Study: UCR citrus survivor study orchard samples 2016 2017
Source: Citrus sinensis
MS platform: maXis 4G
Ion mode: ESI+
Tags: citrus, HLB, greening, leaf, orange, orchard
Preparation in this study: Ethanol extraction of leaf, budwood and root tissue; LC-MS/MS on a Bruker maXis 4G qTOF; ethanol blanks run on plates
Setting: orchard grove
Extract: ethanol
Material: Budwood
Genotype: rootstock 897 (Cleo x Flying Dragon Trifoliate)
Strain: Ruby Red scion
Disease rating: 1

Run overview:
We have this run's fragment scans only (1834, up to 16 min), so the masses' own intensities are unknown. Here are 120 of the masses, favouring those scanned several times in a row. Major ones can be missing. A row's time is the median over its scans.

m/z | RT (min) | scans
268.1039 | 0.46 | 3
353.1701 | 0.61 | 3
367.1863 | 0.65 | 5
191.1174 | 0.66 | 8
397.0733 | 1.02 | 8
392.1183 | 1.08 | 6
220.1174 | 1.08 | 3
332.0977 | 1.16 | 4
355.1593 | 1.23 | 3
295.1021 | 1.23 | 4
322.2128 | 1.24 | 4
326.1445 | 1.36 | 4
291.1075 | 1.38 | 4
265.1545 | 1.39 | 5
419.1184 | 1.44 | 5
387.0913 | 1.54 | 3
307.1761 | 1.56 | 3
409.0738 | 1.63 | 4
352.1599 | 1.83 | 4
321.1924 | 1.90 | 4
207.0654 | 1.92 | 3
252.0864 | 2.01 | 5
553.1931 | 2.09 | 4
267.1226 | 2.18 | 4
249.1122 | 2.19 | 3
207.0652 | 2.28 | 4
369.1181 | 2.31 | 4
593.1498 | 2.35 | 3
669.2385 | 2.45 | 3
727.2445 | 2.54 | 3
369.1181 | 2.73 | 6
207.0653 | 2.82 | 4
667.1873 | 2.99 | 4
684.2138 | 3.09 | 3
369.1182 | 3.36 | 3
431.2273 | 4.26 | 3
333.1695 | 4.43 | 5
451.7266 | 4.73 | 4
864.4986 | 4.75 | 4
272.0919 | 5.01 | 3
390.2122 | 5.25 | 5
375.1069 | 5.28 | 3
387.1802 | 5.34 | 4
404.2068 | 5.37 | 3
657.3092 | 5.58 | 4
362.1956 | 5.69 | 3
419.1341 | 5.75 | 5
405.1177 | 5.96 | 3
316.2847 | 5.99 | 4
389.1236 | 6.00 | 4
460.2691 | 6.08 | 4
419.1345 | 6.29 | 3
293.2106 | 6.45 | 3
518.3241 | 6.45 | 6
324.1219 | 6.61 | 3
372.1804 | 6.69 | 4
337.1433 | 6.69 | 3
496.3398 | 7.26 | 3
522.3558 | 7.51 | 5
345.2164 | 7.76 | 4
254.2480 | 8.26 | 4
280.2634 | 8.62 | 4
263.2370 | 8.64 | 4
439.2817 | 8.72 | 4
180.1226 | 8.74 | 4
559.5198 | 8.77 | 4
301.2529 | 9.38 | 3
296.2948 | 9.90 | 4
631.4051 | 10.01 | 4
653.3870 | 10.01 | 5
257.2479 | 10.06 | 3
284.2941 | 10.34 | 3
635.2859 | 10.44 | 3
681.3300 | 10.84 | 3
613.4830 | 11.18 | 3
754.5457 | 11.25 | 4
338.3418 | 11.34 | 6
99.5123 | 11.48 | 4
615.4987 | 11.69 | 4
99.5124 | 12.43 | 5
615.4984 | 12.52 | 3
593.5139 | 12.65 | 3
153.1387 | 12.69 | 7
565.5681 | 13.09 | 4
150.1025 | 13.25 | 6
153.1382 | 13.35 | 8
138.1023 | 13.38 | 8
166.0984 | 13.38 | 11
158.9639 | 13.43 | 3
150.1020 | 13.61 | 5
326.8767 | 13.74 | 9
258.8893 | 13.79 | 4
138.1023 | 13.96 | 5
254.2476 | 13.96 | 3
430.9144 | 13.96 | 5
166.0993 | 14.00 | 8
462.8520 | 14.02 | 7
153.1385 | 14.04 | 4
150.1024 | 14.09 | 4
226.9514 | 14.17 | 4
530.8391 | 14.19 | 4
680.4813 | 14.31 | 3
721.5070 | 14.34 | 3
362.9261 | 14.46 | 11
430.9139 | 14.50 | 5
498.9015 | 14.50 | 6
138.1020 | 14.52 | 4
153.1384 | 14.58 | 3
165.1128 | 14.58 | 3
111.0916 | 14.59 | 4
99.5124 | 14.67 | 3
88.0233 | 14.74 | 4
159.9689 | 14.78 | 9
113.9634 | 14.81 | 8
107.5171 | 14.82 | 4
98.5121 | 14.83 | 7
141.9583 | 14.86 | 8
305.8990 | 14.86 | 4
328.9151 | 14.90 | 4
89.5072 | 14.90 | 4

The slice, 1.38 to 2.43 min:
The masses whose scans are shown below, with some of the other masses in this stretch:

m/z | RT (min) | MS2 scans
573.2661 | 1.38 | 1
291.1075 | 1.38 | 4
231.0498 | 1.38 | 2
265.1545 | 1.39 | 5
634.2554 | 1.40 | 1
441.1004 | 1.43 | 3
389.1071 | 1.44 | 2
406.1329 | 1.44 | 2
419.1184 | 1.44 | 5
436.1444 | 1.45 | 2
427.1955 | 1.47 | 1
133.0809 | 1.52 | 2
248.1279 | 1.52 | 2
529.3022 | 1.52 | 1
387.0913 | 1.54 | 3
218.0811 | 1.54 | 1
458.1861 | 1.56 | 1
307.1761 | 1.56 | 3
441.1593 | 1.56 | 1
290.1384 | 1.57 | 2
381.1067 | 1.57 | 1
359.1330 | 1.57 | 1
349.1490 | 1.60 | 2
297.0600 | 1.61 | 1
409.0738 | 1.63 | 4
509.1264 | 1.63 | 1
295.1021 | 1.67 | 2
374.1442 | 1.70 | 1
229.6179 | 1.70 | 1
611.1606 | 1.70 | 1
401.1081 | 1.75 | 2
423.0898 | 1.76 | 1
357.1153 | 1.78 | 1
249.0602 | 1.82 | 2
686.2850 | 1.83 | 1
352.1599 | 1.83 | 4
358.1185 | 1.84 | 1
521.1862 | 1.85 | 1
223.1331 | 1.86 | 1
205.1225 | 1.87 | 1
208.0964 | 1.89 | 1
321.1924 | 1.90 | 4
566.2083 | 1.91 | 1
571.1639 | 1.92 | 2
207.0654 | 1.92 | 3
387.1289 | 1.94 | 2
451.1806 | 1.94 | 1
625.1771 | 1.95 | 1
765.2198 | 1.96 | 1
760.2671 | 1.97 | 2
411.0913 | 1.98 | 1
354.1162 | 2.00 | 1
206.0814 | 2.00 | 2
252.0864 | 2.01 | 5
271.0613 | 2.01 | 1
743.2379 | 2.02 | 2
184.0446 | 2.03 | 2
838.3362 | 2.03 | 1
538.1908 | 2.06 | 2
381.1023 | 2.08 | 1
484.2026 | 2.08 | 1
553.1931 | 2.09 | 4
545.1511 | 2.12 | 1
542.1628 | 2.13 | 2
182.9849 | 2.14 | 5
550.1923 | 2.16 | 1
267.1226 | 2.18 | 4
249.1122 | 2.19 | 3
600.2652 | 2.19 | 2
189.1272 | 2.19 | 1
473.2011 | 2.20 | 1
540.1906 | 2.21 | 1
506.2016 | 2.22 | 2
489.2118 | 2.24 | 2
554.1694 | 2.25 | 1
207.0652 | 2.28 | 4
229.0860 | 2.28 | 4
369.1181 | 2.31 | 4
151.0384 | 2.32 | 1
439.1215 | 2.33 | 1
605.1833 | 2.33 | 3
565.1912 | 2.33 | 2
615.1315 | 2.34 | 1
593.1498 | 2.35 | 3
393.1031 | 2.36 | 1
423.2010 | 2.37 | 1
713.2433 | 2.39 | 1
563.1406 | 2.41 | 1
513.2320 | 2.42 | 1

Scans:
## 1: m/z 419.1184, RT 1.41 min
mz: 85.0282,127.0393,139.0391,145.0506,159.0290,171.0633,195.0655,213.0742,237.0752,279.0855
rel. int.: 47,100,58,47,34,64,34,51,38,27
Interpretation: Peaks explained: 213.0742 C10H13O5+, 139.0391 C7H7O3+, 127.0393 C6H7O3+. Likely formula C17H22O12 ([M+H]+, ion C17H23O12+). Class: Organooxygen compounds.
Candidates for C17H22O12 [M+H]+, with the chance of each:
  COc1cc(OC2OC(COC(=O)CC(=O)O)C(O)C(O)C2O)cc(OC)c1O (in silico) (0.10)
  COc1cc(OC2OC(COC(=O)CC(=O)O)C(O)C(O)C2O)cc(O)c1OC (in silico) (0.03)
  none of these (0.87)

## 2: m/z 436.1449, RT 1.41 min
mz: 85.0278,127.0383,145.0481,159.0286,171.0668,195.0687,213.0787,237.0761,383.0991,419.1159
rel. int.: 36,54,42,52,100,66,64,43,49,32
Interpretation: Elutes with scan 1, and together they fit one molecule, C17H22O12, as [M+H]+ there and [M+NH4]+ here. That would make the ion C17H26NO12+.

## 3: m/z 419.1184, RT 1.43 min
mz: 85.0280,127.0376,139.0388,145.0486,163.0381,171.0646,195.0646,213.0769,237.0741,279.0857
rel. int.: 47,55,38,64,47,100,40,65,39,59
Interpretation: Assigned ions: 279.0857 C14H15O6+, 195.0646 C10H11O4+, 171.0646 C8H11O4+, 163.0381 C9H7O3+, 145.0486 C6H9O4+, 85.0280 C4H5O2+. Likely formula C17H22O12 ([M+H]+, ion C17H23O12+).
Candidates for C17H22O12 [M+H]+, with the chance of each:
  COc1cc(OC2OC(COC(=O)CC(=O)O)C(O)C(O)C2O)cc(OC)c1O (in silico) (0.10)
  COc1cc(OC2OC(COC(=O)CC(=O)O)C(O)C(O)C2O)cc(O)c1OC (in silico) (0.03)
  none of these (0.87)

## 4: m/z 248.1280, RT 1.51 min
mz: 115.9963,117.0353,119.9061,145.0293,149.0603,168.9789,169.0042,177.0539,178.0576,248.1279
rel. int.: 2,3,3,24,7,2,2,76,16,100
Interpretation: Composition C14H18NO3+; not identified further. This ion alone may not settle the call.

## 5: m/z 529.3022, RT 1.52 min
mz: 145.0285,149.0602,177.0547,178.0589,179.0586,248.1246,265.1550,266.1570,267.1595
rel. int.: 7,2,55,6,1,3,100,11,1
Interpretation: Fragment formulas: 265.1550 C14H21N2O3+, 177.0547 C10H9O3+, 145.0285 C9H5O2+. Composition C28H41N4O6+; not identified further.

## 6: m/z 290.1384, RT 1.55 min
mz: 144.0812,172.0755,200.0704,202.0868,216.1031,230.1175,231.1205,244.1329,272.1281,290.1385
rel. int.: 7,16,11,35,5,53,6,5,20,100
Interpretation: Likely formula C16H19NO4 ([M+H]+, ion C16H20NO4+).

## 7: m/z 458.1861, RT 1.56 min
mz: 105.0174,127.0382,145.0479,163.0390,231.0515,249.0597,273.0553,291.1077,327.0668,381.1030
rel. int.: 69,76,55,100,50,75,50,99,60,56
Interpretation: Fragment formulas: 381.1030 C14H21O12+, 291.1077 C12H19O8+, 249.0597 C9H13O8+, 163.0390 C9H7O3+, 127.0382 C6H7O3+, 105.0174 C3H5O4+. Composition C17H32NO13+; not identified further.

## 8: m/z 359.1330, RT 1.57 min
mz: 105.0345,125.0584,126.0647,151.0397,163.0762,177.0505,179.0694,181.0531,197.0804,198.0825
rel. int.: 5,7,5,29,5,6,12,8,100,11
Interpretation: Fragment formulas: 197.0804 C10H13O4+, 179.0694 C10H11O3+, 125.0584 C7H9O2+. Likely formula C16H22O9 ([M+H]+, ion C16H23O9+).
Candidates for C16H22O9 [M+H]+, with the chance of each:
  sweroside, C=CC1C(OC2OC(CO)C(O)C(O)C2O)OC=C2C(=O)OCCC21 (0.07)
  Tarennoside, O=CC1=COC(OC2OC(CO)C(O)C(O)C2O)C2C(CO)=CCC12 (0.05)
  none of these (0.88)

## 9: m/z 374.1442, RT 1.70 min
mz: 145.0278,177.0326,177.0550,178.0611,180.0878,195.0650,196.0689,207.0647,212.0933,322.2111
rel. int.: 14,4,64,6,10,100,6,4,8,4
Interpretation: Fragment formulas: 195.0650 C10H11O4+, 177.0550 C10H9O3+, 145.0278 C9H5O2+. Likely formula C16H20O9 ([M+NH4]+, ion C16H24NO9+).
Candidates for C16H20O9 [M+NH4]+, with the chance of each:
  COc1cc(C=CC(=O)O)ccc1OC1OC(CO)C(O)C(O)C1O (0.45)
  Feruloyl Hexoside, COc1cc(C=CC(=O)OC2OC(CO)C(O)C(O)C2O)ccc1O (0.12)
  COc1ccc(C=CC(=O)O)cc1OC1OC(CO)C(O)C(O)C1O (0.04)
  none of these (0.39)

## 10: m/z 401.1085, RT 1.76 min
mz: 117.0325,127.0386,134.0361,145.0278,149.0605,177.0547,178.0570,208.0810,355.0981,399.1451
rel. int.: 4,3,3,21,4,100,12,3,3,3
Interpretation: Fragment formulas: 177.0547 C10H9O3+, 145.0278 C9H5O2+, 117.0325 C8H5O+. Likely formula C17H20O11 ([M+H]+, ion C17H21O11+).

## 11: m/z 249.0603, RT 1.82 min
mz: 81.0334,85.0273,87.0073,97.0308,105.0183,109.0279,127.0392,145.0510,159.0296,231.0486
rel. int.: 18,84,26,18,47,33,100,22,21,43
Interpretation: Peaks explained: 231.0486 C9H11O7+, 127.0392 C6H7O3+, 109.0279 C6H5O2+, 105.0183 C3H5O4+, 87.0073 C3H3O3+, 85.0273 C4H5O2+. Composition C9H13O8+; not identified further. Possibly formed in the source.

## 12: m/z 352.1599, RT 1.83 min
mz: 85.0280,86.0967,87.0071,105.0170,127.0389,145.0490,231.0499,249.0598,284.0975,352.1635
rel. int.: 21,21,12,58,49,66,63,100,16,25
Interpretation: Assigned ions: 249.0598 C9H13O8+, 145.0490 C6H9O4+. Composition C14H26NO9+; not identified further.

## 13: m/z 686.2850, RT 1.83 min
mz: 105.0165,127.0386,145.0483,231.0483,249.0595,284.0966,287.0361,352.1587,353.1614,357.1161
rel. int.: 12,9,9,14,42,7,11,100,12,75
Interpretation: Likely formula C14H22O9 ([2M+NH4]+, ion C28H48NO18+). This ion alone may not settle the call.

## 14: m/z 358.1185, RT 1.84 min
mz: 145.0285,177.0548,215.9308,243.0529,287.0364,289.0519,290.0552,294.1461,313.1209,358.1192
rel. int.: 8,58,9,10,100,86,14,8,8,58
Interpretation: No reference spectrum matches. Tentative formulas, best first: C21H16N3O3+ 0.10.

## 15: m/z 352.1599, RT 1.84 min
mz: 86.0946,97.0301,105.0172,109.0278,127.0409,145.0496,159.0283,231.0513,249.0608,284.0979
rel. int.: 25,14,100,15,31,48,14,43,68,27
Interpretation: Appears at about the same time as scan 13, and the two masses fit one molecule, C14H22O9, as [2M+NH4]+ there and [M+NH4]+ here. The ion is then C14H26NO9+.

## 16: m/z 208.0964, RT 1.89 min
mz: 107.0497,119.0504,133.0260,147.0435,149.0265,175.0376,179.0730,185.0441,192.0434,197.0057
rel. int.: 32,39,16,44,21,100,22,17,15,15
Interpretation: Fragment formulas: 147.0435 C9H7O2+, 107.0497 C7H7O+. Composition C11H14NO3+; not identified further.

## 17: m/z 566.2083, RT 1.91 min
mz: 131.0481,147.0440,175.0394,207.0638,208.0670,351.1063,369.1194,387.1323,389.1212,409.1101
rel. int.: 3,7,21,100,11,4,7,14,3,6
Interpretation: Likely Sibiricose A1, COc1cc(C=CC(=O)OCC2OC(OC3(CO)OC(CO)C(O)C3O)C(O)C(O)C2O)cc(OC)c1O or a close isomer (C23H32O15, [M+NH4]+).
Candidates for C23H32O15 [M+NH4]+, with the chance of each:
  Sibiricose A1, COc1cc(C=CC(=O)OCC2OC(OC3(CO)OC(CO)C(O)C3O)C(O)C(O)C2O)cc(OC)c1O (0.22)
  Sibiricose A6, COc1cc(C=CC(=O)OC2C(O)C(CO)OC2(CO)OC2OC(CO)C(O)C(O)C2O)cc(OC)c1O (0.10)
  none of these (0.68)

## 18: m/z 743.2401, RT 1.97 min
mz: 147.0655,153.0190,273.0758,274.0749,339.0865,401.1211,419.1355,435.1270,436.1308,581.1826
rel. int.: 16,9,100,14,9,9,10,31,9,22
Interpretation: Peaks explained: 435.1270 C21H23O10+, 401.1211 C21H21O8+, 339.0865 C19H15O6+, 273.0758 C15H13O5+, 147.0655 C6H11O4+. Likely formula C33H42O19 ([M+H]+, ion C33H43O19+). Class: Flavonoids.

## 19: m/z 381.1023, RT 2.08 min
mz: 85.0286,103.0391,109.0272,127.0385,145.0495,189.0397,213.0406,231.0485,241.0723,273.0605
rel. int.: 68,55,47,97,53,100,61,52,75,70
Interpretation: Peaks explained: 273.0605 C11H13O8+, 189.0397 C7H9O6+, 127.0385 C6H7O3+, 85.0286 C4H5O2+. Composition C14H21O12+; not identified further.

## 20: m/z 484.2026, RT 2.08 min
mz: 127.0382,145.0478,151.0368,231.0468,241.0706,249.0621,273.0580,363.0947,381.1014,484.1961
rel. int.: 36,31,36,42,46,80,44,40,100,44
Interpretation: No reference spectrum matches. No formula scored well.

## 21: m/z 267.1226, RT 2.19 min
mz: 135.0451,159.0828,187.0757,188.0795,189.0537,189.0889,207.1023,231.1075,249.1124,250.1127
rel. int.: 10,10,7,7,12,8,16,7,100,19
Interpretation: Peaks explained: 249.1124 C14H17O4+, 189.0537 C11H9O3+, 187.0757 C12H11O2+. Composition C14H19O5+; not identified further. Possibly formed in the source.

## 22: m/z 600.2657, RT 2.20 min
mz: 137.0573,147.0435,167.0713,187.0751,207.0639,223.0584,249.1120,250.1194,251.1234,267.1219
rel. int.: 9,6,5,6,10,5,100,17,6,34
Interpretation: Assigned product ions: 267.1219 C14H19O5+, 249.1120 C14H17O4+, 207.0639 C11H11O4+. [M+NH4]+ of C28H38O13: Lyoniresinol 9'-glucoside, COc1cc(C2c3c(cc(OC)c(O)c3OC)CC(CO)C2COC2OC(CO)C(O)C(O)C2O)cc(OC)c1O, or an isomer much like it.
Candidates for C28H38O13 [M+NH4]+, with the chance of each:
  Lyoniresinol 9'-glucoside, COc1cc(C2c3c(cc(OC)c(O)c3OC)CC(CO)C2COC2OC(CO)C(O)C(O)C2O)cc(OC)c1O (0.35)
  Lyoniresinol 9-glucoside, COc1cc(C2c3c(cc(OC)c(O)c3OC)CC(COC3OC(CO)C(O)C(O)C3O)C2CO)cc(OC)c1O (0.19)
  COc1cc(C2c3c(cc(OC)c(OC)c3O)CC(COC3OC(CO)C(O)C(O)C3O)C2CO)cc(O)c1OC (0.10)
  COc1cc(C2c3c(cc(OC)c(OC)c3O)CC(CO)C2COC2OC(CO)C(O)C(O)C2O)cc(OC)c1O (0.08)
  none of these (0.28)

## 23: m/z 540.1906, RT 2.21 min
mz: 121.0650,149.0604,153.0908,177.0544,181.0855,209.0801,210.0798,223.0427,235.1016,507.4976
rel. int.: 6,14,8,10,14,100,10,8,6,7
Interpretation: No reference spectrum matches. No formula scored well. By mass alone: 153.0908 C9H13O2+, 121.0650 C8H9O+.

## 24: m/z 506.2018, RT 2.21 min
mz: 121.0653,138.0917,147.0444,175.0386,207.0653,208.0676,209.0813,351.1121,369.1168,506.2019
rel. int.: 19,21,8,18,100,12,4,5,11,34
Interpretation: Assigned ions: 369.1168 C17H21O9+, 207.0653 C11H11O4+, 175.0386 C10H7O3+, 147.0444 C9H7O2+, 138.0917 C8H12NO+, 121.0653 C8H9O+. Likely formula C25H31NO10 ([M+H]+, ion C25H32NO10+).
Candidates for C25H31NO10 [M+H]+, with the chance of each:
  COc1cc(C=CC(=O)OCC2OC(Oc3ccc(CCN)cc3)C(O)C(O)C2O)cc(OC)c1O (in silico) (0.19)
  none of these (0.81)

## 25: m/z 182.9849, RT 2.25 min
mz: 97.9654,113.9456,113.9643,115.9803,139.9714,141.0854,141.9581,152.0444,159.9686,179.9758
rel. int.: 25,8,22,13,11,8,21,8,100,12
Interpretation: Likely inorganic or metal-containing ion.

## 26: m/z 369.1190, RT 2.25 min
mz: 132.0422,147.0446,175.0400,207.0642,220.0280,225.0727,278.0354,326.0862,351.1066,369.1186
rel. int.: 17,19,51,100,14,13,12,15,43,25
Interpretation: Composition C17H21O9+; not identified further. This scan alone may not settle the call.

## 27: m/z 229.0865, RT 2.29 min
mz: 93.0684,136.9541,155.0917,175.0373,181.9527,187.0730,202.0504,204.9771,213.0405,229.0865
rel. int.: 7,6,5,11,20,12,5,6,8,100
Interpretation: Composition C14H13O3+; not identified further. This scan alone may not settle the call.

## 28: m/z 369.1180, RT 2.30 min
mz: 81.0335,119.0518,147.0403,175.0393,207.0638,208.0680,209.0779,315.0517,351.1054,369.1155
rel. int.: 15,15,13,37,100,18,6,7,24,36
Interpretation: Composition C17H21O9+; not identified further. This scan alone may not settle the call.

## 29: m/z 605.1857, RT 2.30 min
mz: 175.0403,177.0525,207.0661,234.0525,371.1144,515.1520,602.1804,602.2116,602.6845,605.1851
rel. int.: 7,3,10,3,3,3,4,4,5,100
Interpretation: Tentative composition C27H34NaO14+. This scan alone may not settle the call.

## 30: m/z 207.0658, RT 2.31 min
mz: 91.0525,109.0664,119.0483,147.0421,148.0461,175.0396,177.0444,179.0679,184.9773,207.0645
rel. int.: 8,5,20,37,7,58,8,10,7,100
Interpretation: Composition C11H11O4+; not identified further. This scan alone may not settle the call.

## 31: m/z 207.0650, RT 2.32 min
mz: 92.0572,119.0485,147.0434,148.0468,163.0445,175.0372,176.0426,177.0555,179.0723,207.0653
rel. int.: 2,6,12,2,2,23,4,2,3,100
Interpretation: Composition C11H11O4+; not identified further. This scan alone may not settle the call.

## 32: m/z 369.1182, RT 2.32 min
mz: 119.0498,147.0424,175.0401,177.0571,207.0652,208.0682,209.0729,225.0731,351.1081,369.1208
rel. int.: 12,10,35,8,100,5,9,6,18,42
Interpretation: Assigned product ions: 207.0652 C11H11O4+, 119.0498 C8H7O+. Composition C17H21O9+; not identified further.

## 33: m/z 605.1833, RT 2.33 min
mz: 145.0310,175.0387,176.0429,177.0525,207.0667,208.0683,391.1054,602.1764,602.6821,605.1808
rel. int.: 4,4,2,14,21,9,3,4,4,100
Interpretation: Tentative composition C27H34NaO14+. This scan alone may not settle the call.

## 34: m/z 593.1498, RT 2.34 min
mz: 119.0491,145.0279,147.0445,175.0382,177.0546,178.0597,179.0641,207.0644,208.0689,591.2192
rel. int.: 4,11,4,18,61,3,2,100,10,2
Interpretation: Fragments: 207.0644 C11H11O4+, 177.0546 C10H9O3+, 175.0382 C10H7O3+. Composition C27H29O15+; not identified further.

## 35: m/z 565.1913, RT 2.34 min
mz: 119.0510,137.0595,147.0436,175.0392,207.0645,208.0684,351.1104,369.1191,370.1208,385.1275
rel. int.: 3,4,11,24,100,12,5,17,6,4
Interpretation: Assigned product ions: 207.0645 C11H11O4+, 175.0392 C10H7O3+, 147.0436 C9H7O2+, 137.0595 C8H9O2+. Tentative composition C27H33O13+.

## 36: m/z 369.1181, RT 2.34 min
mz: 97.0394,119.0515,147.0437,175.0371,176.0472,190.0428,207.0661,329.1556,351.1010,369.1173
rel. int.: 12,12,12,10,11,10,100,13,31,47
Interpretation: Composition C17H21O9+; not identified further.

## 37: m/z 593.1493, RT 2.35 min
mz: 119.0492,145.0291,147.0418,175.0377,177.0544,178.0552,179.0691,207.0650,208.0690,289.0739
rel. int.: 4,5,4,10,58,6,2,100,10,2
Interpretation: Assigned ions: 207.0650 C11H11O4+, 177.0544 C10H9O3+, 175.0377 C10H7O3+, 119.0492 C8H7O+. Composition C27H29O15+; not identified further.

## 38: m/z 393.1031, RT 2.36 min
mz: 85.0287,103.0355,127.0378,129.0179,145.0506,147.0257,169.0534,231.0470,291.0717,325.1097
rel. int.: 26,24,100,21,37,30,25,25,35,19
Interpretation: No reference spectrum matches. No formula scored well. By mass alone: 145.0506 C7H5N4+, 129.0179 C5H5O4+, 85.0287 C4H5O2+.

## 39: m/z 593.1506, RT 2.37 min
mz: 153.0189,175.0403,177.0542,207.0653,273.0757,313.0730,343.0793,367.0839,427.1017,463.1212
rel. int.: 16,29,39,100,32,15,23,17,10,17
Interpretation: Tentative composition C27H29O15+. This ion alone may not settle the call.

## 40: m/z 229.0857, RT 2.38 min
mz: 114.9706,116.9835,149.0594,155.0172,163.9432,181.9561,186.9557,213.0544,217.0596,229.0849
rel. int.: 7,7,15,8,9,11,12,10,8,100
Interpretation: Assigned ions: 213.0544 C13H9O3+, 149.0594 C9H9O2+. Likely formula C14H12O3 ([M+H]+, ion C14H13O3+).

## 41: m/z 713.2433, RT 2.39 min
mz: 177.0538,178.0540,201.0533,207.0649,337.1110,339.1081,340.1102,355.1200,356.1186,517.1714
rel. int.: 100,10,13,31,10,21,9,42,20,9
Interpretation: Fragments: 207.0649 C11H11O4+, 177.0538 C10H9O3+. Tentative composition C36H41O15+.

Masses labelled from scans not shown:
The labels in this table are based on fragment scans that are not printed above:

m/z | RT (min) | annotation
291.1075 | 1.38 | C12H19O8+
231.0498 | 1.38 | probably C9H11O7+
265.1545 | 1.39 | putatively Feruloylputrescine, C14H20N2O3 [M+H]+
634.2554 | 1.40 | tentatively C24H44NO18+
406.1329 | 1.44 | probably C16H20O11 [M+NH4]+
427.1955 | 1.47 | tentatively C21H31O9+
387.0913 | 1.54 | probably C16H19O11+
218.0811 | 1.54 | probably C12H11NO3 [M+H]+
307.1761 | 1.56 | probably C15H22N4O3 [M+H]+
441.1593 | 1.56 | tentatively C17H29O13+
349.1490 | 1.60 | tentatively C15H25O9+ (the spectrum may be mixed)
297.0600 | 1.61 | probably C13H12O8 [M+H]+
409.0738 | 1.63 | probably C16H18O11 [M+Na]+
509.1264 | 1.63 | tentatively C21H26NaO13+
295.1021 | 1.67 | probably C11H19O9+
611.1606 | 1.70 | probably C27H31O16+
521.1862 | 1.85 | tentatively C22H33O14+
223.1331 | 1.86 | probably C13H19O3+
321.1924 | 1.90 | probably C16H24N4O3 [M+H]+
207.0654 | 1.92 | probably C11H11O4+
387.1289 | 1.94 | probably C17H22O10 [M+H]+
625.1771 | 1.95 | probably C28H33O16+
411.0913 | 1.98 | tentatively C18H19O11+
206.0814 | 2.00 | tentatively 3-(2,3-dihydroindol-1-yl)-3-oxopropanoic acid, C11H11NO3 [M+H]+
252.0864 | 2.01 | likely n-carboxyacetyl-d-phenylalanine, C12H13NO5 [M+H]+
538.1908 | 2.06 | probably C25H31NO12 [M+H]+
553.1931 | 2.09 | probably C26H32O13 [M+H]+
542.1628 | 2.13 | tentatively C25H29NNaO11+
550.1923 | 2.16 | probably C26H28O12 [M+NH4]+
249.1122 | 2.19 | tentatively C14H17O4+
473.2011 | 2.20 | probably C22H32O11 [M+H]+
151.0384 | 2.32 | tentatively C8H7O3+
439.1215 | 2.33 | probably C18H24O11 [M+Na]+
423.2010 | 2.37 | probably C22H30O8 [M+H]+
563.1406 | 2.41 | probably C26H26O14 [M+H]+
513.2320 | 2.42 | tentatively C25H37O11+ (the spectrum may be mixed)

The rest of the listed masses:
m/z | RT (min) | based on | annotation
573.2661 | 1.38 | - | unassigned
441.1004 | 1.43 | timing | probably [M+Na]+ of the molecule that gives 419.1184 (C17H22O12)
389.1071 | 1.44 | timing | probably [M+H]+ of the molecule that gives 406.1329 (C16H20O11)
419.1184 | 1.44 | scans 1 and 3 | probably C17H22O12 [M+H]+
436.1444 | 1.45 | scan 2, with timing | probably [M+NH4]+ of the molecule that gives 419.1184 (C17H22O12)
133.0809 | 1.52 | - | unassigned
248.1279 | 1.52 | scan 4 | probably C14H18NO3+
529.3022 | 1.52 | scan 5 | C28H41N4O6+
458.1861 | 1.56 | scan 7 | C17H32NO13+
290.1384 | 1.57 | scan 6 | probably C16H19NO4 [M+H]+
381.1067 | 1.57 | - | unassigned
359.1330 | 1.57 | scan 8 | probably C16H22O9 [M+H]+
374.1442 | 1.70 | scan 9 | probably C16H20O9 [M+NH4]+
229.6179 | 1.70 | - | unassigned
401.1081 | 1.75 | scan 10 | probably C17H20O11 [M+H]+
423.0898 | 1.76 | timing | probably [M+Na]+ of the molecule that gives 401.1081 (C17H20O11)
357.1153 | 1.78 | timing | probably [M+Na]+ of the molecule that gives 686.2850 (C14H22O9)
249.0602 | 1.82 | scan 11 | C9H13O8+
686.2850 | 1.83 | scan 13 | probably C14H22O9 [2M+NH4]+
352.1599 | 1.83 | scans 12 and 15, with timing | probably [M+NH4]+ of the molecule that gives 686.2850 (C14H22O9)
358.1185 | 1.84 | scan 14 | unassigned
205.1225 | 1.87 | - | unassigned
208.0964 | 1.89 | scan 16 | probably C11H14NO3+
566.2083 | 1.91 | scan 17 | likely Sibiricose A1 or an isomer, C23H32O15 [M+NH4]+
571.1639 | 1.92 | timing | probably [M+Na]+ of the molecule that gives 566.2083 (likely Sibiricose A1 or an isomer)
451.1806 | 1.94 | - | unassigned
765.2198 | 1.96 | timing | probably [M+Na]+ of the molecule that gives 743.2379 (C33H42O19)
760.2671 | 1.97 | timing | probably [M+NH4]+ of the molecule that gives 743.2379 (C33H42O19)
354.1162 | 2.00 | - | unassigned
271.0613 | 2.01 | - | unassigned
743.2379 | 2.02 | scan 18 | probably C33H42O19 [M+H]+
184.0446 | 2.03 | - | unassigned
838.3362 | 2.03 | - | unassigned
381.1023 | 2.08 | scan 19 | C14H21O12+
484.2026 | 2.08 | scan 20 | unassigned
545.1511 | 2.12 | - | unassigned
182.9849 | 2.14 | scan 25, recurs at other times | probably an inorganic or metal-containing ion (perhaps background, or a peak's tail)
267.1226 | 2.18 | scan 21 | C14H19O5+
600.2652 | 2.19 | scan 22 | Lyoniresinol 9'-glucoside or an isomer, C28H38O13 [M+NH4]+
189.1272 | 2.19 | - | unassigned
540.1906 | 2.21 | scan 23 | unassigned
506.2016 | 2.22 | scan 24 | probably C25H31NO10 [M+H]+
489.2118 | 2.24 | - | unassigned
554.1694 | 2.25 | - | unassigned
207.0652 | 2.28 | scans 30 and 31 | probably C11H11O4+
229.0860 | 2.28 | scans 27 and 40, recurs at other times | probably C14H12O3 [M+H]+ (perhaps background, or a peak's tail)
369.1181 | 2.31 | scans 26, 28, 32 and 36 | probably C17H21O9+
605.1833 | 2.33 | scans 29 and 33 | tentatively C27H34NaO14+
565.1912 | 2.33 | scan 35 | tentatively C27H33O13+
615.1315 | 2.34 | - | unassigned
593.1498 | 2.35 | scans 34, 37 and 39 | C27H29O15+
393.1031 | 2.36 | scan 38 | unassigned
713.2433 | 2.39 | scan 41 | tentatively C36H41O15+

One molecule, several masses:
- At 1.44 min, 2 masses probably come from one molecule, C16H20O11: 406.1329 [M+NH4]+ and 389.1071 [M+H]+.
- At 1.44 min, 3 masses probably come from one molecule, C17H22O12: 419.1184 [M+H]+, 441.1004 [M+Na]+ and 436.1444 [M+NH4]+.
- At 1.75 min, 2 masses probably come from one molecule, C17H20O11: 401.1081 [M+H]+ and 423.0898 [M+Na]+.
- At 1.83 min, 3 masses probably come from one molecule, C14H22O9: 686.2850 [2M+NH4]+, 357.1153 [M+Na]+ and 352.1599 [M+NH4]+.
- At 1.91 min, 2 masses probably come from one molecule, likely Sibiricose A1 or an isomer (C23H32O15): 566.2083 [M+NH4]+ and 571.1639 [M+Na]+.
- At 2.02 min, 3 masses probably come from one molecule, C33H42O19: 743.2379 [M+H]+, 765.2198 [M+Na]+ and 760.2671 [M+NH4]+.